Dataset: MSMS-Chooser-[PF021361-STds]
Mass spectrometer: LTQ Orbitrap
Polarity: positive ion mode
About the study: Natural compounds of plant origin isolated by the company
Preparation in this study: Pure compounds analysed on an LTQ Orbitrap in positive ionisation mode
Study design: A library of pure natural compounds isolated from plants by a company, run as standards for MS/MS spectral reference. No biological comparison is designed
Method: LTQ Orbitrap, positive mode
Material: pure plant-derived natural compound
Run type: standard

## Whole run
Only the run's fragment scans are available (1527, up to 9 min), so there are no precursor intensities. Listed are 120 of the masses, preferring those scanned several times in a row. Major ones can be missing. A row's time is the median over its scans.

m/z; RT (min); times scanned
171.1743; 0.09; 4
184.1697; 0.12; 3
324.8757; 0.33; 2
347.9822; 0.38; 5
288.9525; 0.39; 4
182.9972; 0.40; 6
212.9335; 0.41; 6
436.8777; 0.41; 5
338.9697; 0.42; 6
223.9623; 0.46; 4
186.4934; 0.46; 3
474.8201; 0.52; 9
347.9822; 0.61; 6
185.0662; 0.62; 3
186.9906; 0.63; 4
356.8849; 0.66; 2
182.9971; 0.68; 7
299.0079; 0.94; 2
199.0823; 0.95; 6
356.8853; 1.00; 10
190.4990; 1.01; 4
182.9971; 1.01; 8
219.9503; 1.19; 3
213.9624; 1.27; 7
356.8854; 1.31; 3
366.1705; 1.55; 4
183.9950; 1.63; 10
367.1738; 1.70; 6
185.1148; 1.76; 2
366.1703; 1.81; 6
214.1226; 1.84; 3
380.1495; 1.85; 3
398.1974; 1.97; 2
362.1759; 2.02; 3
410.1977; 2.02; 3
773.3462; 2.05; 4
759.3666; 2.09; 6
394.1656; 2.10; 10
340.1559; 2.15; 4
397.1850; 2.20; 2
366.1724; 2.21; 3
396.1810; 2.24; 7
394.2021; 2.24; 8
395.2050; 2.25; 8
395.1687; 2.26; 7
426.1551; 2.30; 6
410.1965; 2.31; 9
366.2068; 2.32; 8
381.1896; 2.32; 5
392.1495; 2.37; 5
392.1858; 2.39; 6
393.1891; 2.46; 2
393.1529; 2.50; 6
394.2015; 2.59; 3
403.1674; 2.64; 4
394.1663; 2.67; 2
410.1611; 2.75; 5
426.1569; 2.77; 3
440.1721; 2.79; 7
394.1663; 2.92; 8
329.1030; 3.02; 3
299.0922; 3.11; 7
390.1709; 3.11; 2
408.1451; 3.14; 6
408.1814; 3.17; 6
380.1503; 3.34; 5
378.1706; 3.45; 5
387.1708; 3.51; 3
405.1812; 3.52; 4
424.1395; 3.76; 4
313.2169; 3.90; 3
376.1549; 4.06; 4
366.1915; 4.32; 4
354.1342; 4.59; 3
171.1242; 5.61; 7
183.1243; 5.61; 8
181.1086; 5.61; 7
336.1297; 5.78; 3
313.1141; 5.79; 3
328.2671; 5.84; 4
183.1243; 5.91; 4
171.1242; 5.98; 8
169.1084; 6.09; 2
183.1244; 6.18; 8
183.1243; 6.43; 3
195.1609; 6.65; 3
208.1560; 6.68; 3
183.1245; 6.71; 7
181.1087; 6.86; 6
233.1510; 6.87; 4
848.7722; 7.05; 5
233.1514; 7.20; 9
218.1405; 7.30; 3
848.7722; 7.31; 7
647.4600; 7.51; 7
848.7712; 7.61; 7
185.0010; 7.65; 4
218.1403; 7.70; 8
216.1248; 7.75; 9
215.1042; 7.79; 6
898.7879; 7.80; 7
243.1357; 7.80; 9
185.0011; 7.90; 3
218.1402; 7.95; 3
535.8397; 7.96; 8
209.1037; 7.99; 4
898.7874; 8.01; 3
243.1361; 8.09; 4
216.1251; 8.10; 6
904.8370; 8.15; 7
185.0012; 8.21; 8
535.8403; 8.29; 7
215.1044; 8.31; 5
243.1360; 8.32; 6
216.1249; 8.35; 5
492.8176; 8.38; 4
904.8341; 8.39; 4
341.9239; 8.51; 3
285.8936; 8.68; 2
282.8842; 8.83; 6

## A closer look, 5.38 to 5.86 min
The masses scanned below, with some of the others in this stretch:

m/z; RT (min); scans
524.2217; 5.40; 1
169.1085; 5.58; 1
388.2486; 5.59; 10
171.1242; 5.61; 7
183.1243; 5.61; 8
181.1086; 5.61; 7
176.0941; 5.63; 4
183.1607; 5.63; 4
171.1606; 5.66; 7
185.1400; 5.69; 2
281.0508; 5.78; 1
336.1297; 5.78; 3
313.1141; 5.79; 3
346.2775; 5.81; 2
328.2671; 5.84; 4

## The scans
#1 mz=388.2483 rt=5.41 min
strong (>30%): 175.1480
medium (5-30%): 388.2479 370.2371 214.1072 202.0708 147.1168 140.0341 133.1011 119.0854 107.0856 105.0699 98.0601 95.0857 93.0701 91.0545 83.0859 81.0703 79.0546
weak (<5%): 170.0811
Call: Level 3: related to the [M+H]+ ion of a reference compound, CC=CC1C=CC2CC(C)CCC2C1(C)C(=O)c1c(O)c(CO)n(C)c1O, with +CH2 (+14.0157 Da). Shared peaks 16, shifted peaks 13. So [M+H]+ of C23H33NO4. Most simply one more CH2 (methylated form or homolog), position undetermined. The formula is firmer than the structure.
Peak assignments:
- 388.2479 C23H34NO4+ (precursor)
- 370.2371 C23H32NO3+
- 214.1072 C10H16NO4+
- 175.1480 C13H19+
- 170.0811 C8H12NO3+
- 147.1168 C11H15+
- 140.0341 C6H6NO3+
- 133.1011 C10H13+
- 119.0854 C9H11+
- 107.0856 C8H11+
- 105.0699 C8H9+
- 98.0601 C5H8NO+
- 95.0857 C7H11+
- 93.0701 C7H9+
- 91.0545 C7H7+
- 83.0859 C6H11+
- 81.0703 C6H9+
- 79.0546 C6H7+

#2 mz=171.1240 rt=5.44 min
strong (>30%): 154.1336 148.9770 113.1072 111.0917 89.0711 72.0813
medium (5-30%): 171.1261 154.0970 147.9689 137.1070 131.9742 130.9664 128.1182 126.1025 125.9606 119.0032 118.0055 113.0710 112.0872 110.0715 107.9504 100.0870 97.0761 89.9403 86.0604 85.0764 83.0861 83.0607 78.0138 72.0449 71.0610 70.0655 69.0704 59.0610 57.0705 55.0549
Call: Composition C7H15N4O+; not identified further.
Peak assignments:
- 171.1261 C7H15N4O+ (precursor)
- 154.0970 C7H12N3O+
- 128.1182 C6H14N3+
- 126.1025 C6H12N3+
- 113.1072 C6H13N2+
- 113.0710 C5H9N2O+
- 112.0872 C5H10N3+
- 111.0917 C6H11N2+
- 110.0715 C5H8N3+
- 100.0870 C4H10N3+
- 97.0761 C5H9N2+
- 89.0711 C3H9N2O+
- 86.0604 C4H8NO+
- 85.0764 C4H9N2+
- 83.0607 C4H7N2+
- 72.0813 C4H10N+
- 72.0449 C3H6NO+
- 71.0610 C3H7N2+
- 70.0655 C4H8N+
- 69.0704 C5H9+
- 59.0610 C2H7N2+
- 57.0705 C4H9+
- 55.0549 C4H7+

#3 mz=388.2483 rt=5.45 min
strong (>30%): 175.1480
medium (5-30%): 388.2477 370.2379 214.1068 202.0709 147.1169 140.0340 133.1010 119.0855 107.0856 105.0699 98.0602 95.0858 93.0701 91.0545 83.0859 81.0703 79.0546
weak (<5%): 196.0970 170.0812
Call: Level 3: related to the [M+H]+ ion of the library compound, CC=CC1C=CC2CC(C)CCC2C1(C)C(=O)c1c(O)c(CO)n(C)c1O, with +CH2 (+14.0157 Da). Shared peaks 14, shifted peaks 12. Formula C23H33NO4, [M+H]+. Probably one more CH2 (methylated form or homolog); the site is not known. The scaffold is a hypothesis.
Peak assignments:
- 388.2477 C23H34NO4+ (precursor)
- 370.2379 C23H32NO3+
- 214.1068 C10H16NO4+
- 196.0970 C10H14NO3+
- 175.1480 C13H19+
- 170.0812 C8H12NO3+
- 147.1169 C11H15+
- 140.0340 C6H6NO3+
- 133.1010 C10H13+
- 119.0855 C9H11+
- 107.0856 C8H11+
- 105.0699 C8H9+
- 98.0602 C5H8NO+
- 95.0858 C7H11+
- 93.0701 C7H9+
- 91.0545 C7H7+
- 83.0859 C6H11+
- 81.0703 C6H9+
- 79.0546 C6H7+

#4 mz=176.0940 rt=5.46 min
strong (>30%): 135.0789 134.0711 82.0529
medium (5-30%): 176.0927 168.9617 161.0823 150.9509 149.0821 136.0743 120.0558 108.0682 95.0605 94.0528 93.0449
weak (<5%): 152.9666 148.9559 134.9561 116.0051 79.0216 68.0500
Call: Composition C8H10N5+; not identified further.
Peak assignments:
- 176.0927 C8H10N5+ (precursor)
- 149.0821 C7H9N4+
- 134.0711 C7H8N3+
- 120.0558 C6H6N3+
- 95.0605 C5H7N2+
- 93.0449 C5H5N2+
- 68.0500 C4H6N+

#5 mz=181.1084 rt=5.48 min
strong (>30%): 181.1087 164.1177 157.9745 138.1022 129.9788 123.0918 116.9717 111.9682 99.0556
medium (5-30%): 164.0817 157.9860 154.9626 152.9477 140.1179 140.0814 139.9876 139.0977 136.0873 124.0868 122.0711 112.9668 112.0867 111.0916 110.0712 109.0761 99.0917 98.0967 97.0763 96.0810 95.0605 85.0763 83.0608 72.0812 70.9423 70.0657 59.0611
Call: Ion formula probably C8H13N4O+. This spectrum alone may not be enough to confirm it.
Peak assignments:
- 181.1087 C8H13N4O+ (precursor)
- 164.0817 C8H10N3O+
- 140.0814 C6H10N3O+
- 139.0977 C6H11N4+
- 138.1022 C7H12N3+
- 136.0873 C7H10N3+
- 124.0868 C6H10N3+
- 123.0918 C7H11N2+
- 122.0711 C6H8N3+
- 112.0867 C5H10N3+
- 111.0916 C6H11N2+
- 110.0712 C5H8N3+
- 109.0761 C6H9N2+
- 99.0917 C5H11N2+
- 99.0556 C4H7N2O+
- 98.0967 C6H12N+
- 97.0763 C5H9N2+
- 96.0810 C6H10N+
- 95.0605 C5H7N2+
- 85.0763 C4H9N2+
- 83.0608 C4H7N2+
- 72.0812 C4H10N+
- 70.0657 C4H8N+
- 59.0611 C2H7N2+

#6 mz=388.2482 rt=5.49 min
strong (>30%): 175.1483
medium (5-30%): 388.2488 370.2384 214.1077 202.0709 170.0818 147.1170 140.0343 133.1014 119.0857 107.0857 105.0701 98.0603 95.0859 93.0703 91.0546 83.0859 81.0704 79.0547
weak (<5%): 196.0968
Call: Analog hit: a known compound | CC=CC1C=CC2CC(C)CCC2C1(C)C(=O)c1c(O)c(CO)n(C)c1O | [M+H]+ | delta +14.0157 | +CH2. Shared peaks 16, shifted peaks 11. Ion C23H34NO4+, neutral C23H33NO4. Suggests one more CH2 (methylated form or homolog). The link is tentative.
Peak assignments:
- 388.2488 C23H34NO4+ (precursor)
- 370.2384 C23H32NO3+
- 214.1077 C10H16NO4+
- 196.0968 C10H14NO3+
- 175.1483 C13H19+
- 170.0818 C8H12NO3+
- 147.1170 C11H15+
- 140.0343 C6H6NO3+
- 133.1014 C10H13+
- 119.0857 C9H11+
- 107.0857 C8H11+
- 105.0701 C8H9+
- 98.0603 C5H8NO+
- 95.0859 C7H11+
- 93.0703 C7H9+
- 91.0546 C7H7+
- 81.0704 C6H9+
- 79.0547 C6H7+

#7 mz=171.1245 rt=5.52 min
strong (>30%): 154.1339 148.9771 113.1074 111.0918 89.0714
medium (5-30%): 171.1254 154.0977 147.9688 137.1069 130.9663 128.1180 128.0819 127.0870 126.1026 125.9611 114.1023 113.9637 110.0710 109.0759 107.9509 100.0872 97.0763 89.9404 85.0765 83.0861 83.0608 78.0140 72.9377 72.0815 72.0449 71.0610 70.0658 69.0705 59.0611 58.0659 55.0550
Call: Composition C7H15N4O+; not identified further.
Peak assignments:
- 171.1254 C7H15N4O+ (precursor)
- 154.0977 C7H12N3O+
- 128.1180 C6H14N3+
- 128.0819 C5H10N3O+
- 127.0870 C6H11N2O+
- 126.1026 C6H12N3+
- 114.1023 C5H12N3+
- 113.1074 C6H13N2+
- 111.0918 C6H11N2+
- 110.0710 C5H8N3+
- 109.0759 C6H9N2+
- 100.0872 C4H10N3+
- 97.0763 C5H9N2+
- 89.0714 C3H9N2O+
- 85.0765 C4H9N2+
- 83.0608 C4H7N2+
- 72.0815 C4H10N+
- 72.0449 C3H6NO+
- 71.0610 C3H7N2+
- 70.0658 C4H8N+
- 69.0705 C5H9+
- 59.0611 C2H7N2+
- 58.0659 C3H8N+
- 55.0550 C4H7+

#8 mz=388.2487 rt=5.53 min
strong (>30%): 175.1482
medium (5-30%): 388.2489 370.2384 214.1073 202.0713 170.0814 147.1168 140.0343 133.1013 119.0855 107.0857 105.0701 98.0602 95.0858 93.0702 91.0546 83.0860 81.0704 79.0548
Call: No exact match. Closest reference: a known compound, CC=CC1C=CC2CC(C)CCC2C1(C)C(=O)c1c(O)c(CO)n(C)c1O ([M+H]+ 374.2326), shifted by +14.0157 (+CH2). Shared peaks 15, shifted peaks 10. Formula C23H33NO4, [M+H]+. Suggests one more CH2 (methylated form or homolog). The link is tentative.
Peak assignments:
- 388.2489 C23H34NO4+ (precursor)
- 370.2384 C23H32NO3+
- 214.1073 C10H16NO4+
- 175.1482 C13H19+
- 170.0814 C8H12NO3+
- 147.1168 C11H15+
- 140.0343 C6H6NO3+
- 133.1013 C10H13+
- 119.0855 C9H11+
- 107.0857 C8H11+
- 105.0701 C8H9+
- 98.0602 C5H8NO+
- 95.0858 C7H11+
- 93.0702 C7H9+
- 91.0546 C7H7+
- 81.0704 C6H9+
- 79.0548 C6H7+

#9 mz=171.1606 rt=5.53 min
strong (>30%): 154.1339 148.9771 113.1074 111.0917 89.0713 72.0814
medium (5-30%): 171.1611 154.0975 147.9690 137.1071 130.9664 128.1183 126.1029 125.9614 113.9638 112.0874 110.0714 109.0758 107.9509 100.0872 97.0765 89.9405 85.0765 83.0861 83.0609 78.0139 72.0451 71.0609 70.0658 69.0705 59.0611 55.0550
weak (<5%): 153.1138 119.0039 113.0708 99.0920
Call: Likely formula C8H18N4 ([M+H]+, ion C8H19N4+).
Peak assignments:
- 171.1611 C8H19N4+ (precursor)
- 154.1339 C8H16N3+
- 128.1183 C6H14N3+
- 126.1029 C6H12N3+
- 113.1074 C6H13N2+
- 112.0874 C5H10N3+
- 111.0917 C6H11N2+
- 100.0872 C4H10N3+
- 99.0920 C5H11N2+
- 97.0765 C5H9N2+
- 85.0765 C4H9N2+
- 83.0861 C6H11+
- 83.0609 C4H7N2+
- 72.0814 C4H10N+
- 71.0609 C3H7N2+
- 70.0658 C4H8N+
- 69.0705 C5H9+
- 59.0611 C2H7N2+
- 55.0550 C4H7+

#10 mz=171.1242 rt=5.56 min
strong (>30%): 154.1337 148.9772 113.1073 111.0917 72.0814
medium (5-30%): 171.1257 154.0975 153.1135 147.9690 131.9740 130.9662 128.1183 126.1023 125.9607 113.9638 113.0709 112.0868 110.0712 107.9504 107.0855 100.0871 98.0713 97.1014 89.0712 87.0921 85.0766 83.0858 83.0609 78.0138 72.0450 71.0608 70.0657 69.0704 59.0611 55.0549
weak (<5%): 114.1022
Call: Composition C7H15N4O+; not identified further.
Peak assignments:
- 171.1257 C7H15N4O+ (precursor)
- 154.0975 C7H12N3O+
- 153.1135 C7H13N4+
- 128.1183 C6H14N3+
- 126.1023 C6H12N3+
- 114.1022 C5H12N3+
- 113.1073 C6H13N2+
- 113.0709 C5H9N2O+
- 112.0868 C5H10N3+
- 111.0917 C6H11N2+
- 110.0712 C5H8N3+
- 100.0871 C4H10N3+
- 98.0713 C4H8N3+
- 89.0712 C3H9N2O+
- 87.0921 C4H11N2+
- 85.0766 C4H9N2+
- 83.0609 C4H7N2+
- 72.0814 C4H10N+
- 72.0450 C3H6NO+
- 71.0608 C3H7N2+
- 70.0657 C4H8N+
- 69.0704 C5H9+
- 59.0611 C2H7N2+
- 55.0549 C4H7+

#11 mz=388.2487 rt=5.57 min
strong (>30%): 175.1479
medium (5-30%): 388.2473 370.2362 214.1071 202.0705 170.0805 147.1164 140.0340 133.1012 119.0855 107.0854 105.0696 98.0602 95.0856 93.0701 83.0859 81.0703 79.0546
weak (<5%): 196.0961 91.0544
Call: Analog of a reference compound (CC=CC1C=CC2CC(C)CCC2C1(C)C(=O)c1c(O)c(CO)n(C)c1O); mass difference +14.0157, +CH2. 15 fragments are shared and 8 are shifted. Ion C23H34NO4+, neutral C23H33NO4. Likely change: one more CH2 (methylated form or homolog). Treat the relationship as a lead only.
Peak assignments:
- 388.2473 C23H34NO4+ (precursor)
- 370.2362 C23H32NO3+
- 214.1071 C10H16NO4+
- 196.0961 C10H14NO3+
- 175.1479 C13H19+
- 170.0805 C8H12NO3+
- 147.1164 C11H15+
- 140.0340 C6H6NO3+
- 133.1012 C10H13+
- 119.0855 C9H11+
- 107.0854 C8H11+
- 105.0696 C8H9+
- 98.0602 C5H8NO+
- 95.0856 C7H11+
- 93.0701 C7H9+
- 91.0544 C7H7+
- 83.0859 C6H11+
- 81.0703 C6H9+
- 79.0546 C6H7+

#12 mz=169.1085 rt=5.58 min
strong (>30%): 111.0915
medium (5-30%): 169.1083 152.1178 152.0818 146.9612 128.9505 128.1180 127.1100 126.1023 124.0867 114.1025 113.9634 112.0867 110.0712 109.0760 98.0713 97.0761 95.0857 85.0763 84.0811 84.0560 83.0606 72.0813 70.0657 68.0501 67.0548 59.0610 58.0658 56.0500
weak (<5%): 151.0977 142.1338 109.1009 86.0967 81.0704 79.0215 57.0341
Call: Composition C7H13N4O+; not identified further.
Peak assignments:
- 169.1083 C7H13N4O+ (precursor)
- 152.0818 C7H10N3O+
- 151.0977 C7H11N4+
- 126.1023 C6H12N3+
- 124.0867 C6H10N3+
- 114.1025 C5H12N3+
- 112.0867 C5H10N3+
- 111.0915 C6H11N2+
- 110.0712 C5H8N3+
- 109.0760 C6H9N2+
- 98.0713 C4H8N3+
- 97.0761 C5H9N2+
- 86.0967 C5H12N+
- 85.0763 C4H9N2+
- 84.0811 C5H10N+
- 84.0560 C3H6N3+
- 83.0606 C4H7N2+
- 72.0813 C4H10N+
- 70.0657 C4H8N+
- 68.0501 C4H6N+
- 67.0548 C5H7+
- 59.0610 C2H7N2+
- 58.0658 C3H8N+
- 57.0341 C3H5O+
- 56.0500 C3H6N+

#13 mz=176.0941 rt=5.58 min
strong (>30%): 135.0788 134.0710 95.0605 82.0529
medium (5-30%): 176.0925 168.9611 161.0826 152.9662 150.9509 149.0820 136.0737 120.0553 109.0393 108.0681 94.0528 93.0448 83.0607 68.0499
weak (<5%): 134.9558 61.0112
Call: Composition C8H10N5+; not identified further.
Peak assignments:
- 176.0925 C8H10N5+ (precursor)
- 149.0820 C7H9N4+
- 134.0710 C7H8N3+
- 120.0553 C6H6N3+
- 95.0605 C5H7N2+
- 93.0448 C5H5N2+
- 83.0607 C4H7N2+
- 68.0499 C4H6N+

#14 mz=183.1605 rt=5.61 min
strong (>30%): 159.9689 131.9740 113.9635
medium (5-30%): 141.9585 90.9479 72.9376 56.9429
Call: Likely formula C9H18N4 ([M+H]+, ion C9H19N4+). Much of the strong signal is not assigned to this ion.

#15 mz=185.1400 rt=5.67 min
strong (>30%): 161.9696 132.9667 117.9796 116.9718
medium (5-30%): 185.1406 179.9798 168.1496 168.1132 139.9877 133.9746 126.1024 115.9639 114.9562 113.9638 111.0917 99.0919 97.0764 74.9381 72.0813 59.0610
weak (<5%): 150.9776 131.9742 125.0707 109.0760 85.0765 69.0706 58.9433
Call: Ion formula probably C8H17N4O+. This spectrum alone may not be enough to confirm it. Much of the strong signal is not assigned to this ion.

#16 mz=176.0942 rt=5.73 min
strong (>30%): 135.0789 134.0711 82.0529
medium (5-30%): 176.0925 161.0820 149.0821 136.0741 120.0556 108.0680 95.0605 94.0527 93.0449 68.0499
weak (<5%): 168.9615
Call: Composition C8H10N5+; not identified further.
Peak assignments:
- 176.0925 C8H10N5+ (precursor)
- 149.0821 C7H9N4+
- 134.0711 C7H8N3+
- 120.0556 C6H6N3+
- 95.0605 C5H7N2+
- 93.0449 C5H5N2+
- 68.0499 C4H6N+

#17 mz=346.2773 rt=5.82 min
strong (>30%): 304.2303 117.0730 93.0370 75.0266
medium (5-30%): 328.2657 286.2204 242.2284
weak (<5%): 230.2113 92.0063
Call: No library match. Formula candidates: C19H40NO2S+ 0.25. Neutral losses: H2O to 328.2657, C3H6 to 304.2303.

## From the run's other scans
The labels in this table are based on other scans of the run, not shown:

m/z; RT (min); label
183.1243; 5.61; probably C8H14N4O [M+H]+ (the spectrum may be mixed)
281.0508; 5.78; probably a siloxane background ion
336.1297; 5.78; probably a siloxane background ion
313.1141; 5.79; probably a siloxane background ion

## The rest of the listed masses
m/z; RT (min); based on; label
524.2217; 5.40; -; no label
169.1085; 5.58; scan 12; C7H13N4O+
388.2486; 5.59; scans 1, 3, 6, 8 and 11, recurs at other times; probably C23H33NO4 [M+H]+ (perhaps background, or a peak's tail)
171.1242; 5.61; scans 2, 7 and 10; C7H15N4O+
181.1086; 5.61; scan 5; tentatively C8H13N4O+
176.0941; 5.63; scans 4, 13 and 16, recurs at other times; C8H10N5+ (perhaps background, or a peak's tail)
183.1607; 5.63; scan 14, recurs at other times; probably C9H18N4 [M+H]+ (the spectrum may be mixed) (perhaps background, or a peak's tail)
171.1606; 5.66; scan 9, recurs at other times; probably C8H18N4 [M+H]+ (perhaps background, or a peak's tail)
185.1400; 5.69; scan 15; tentatively C8H17N4O+ (the spectrum may be mixed)
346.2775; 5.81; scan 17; no label
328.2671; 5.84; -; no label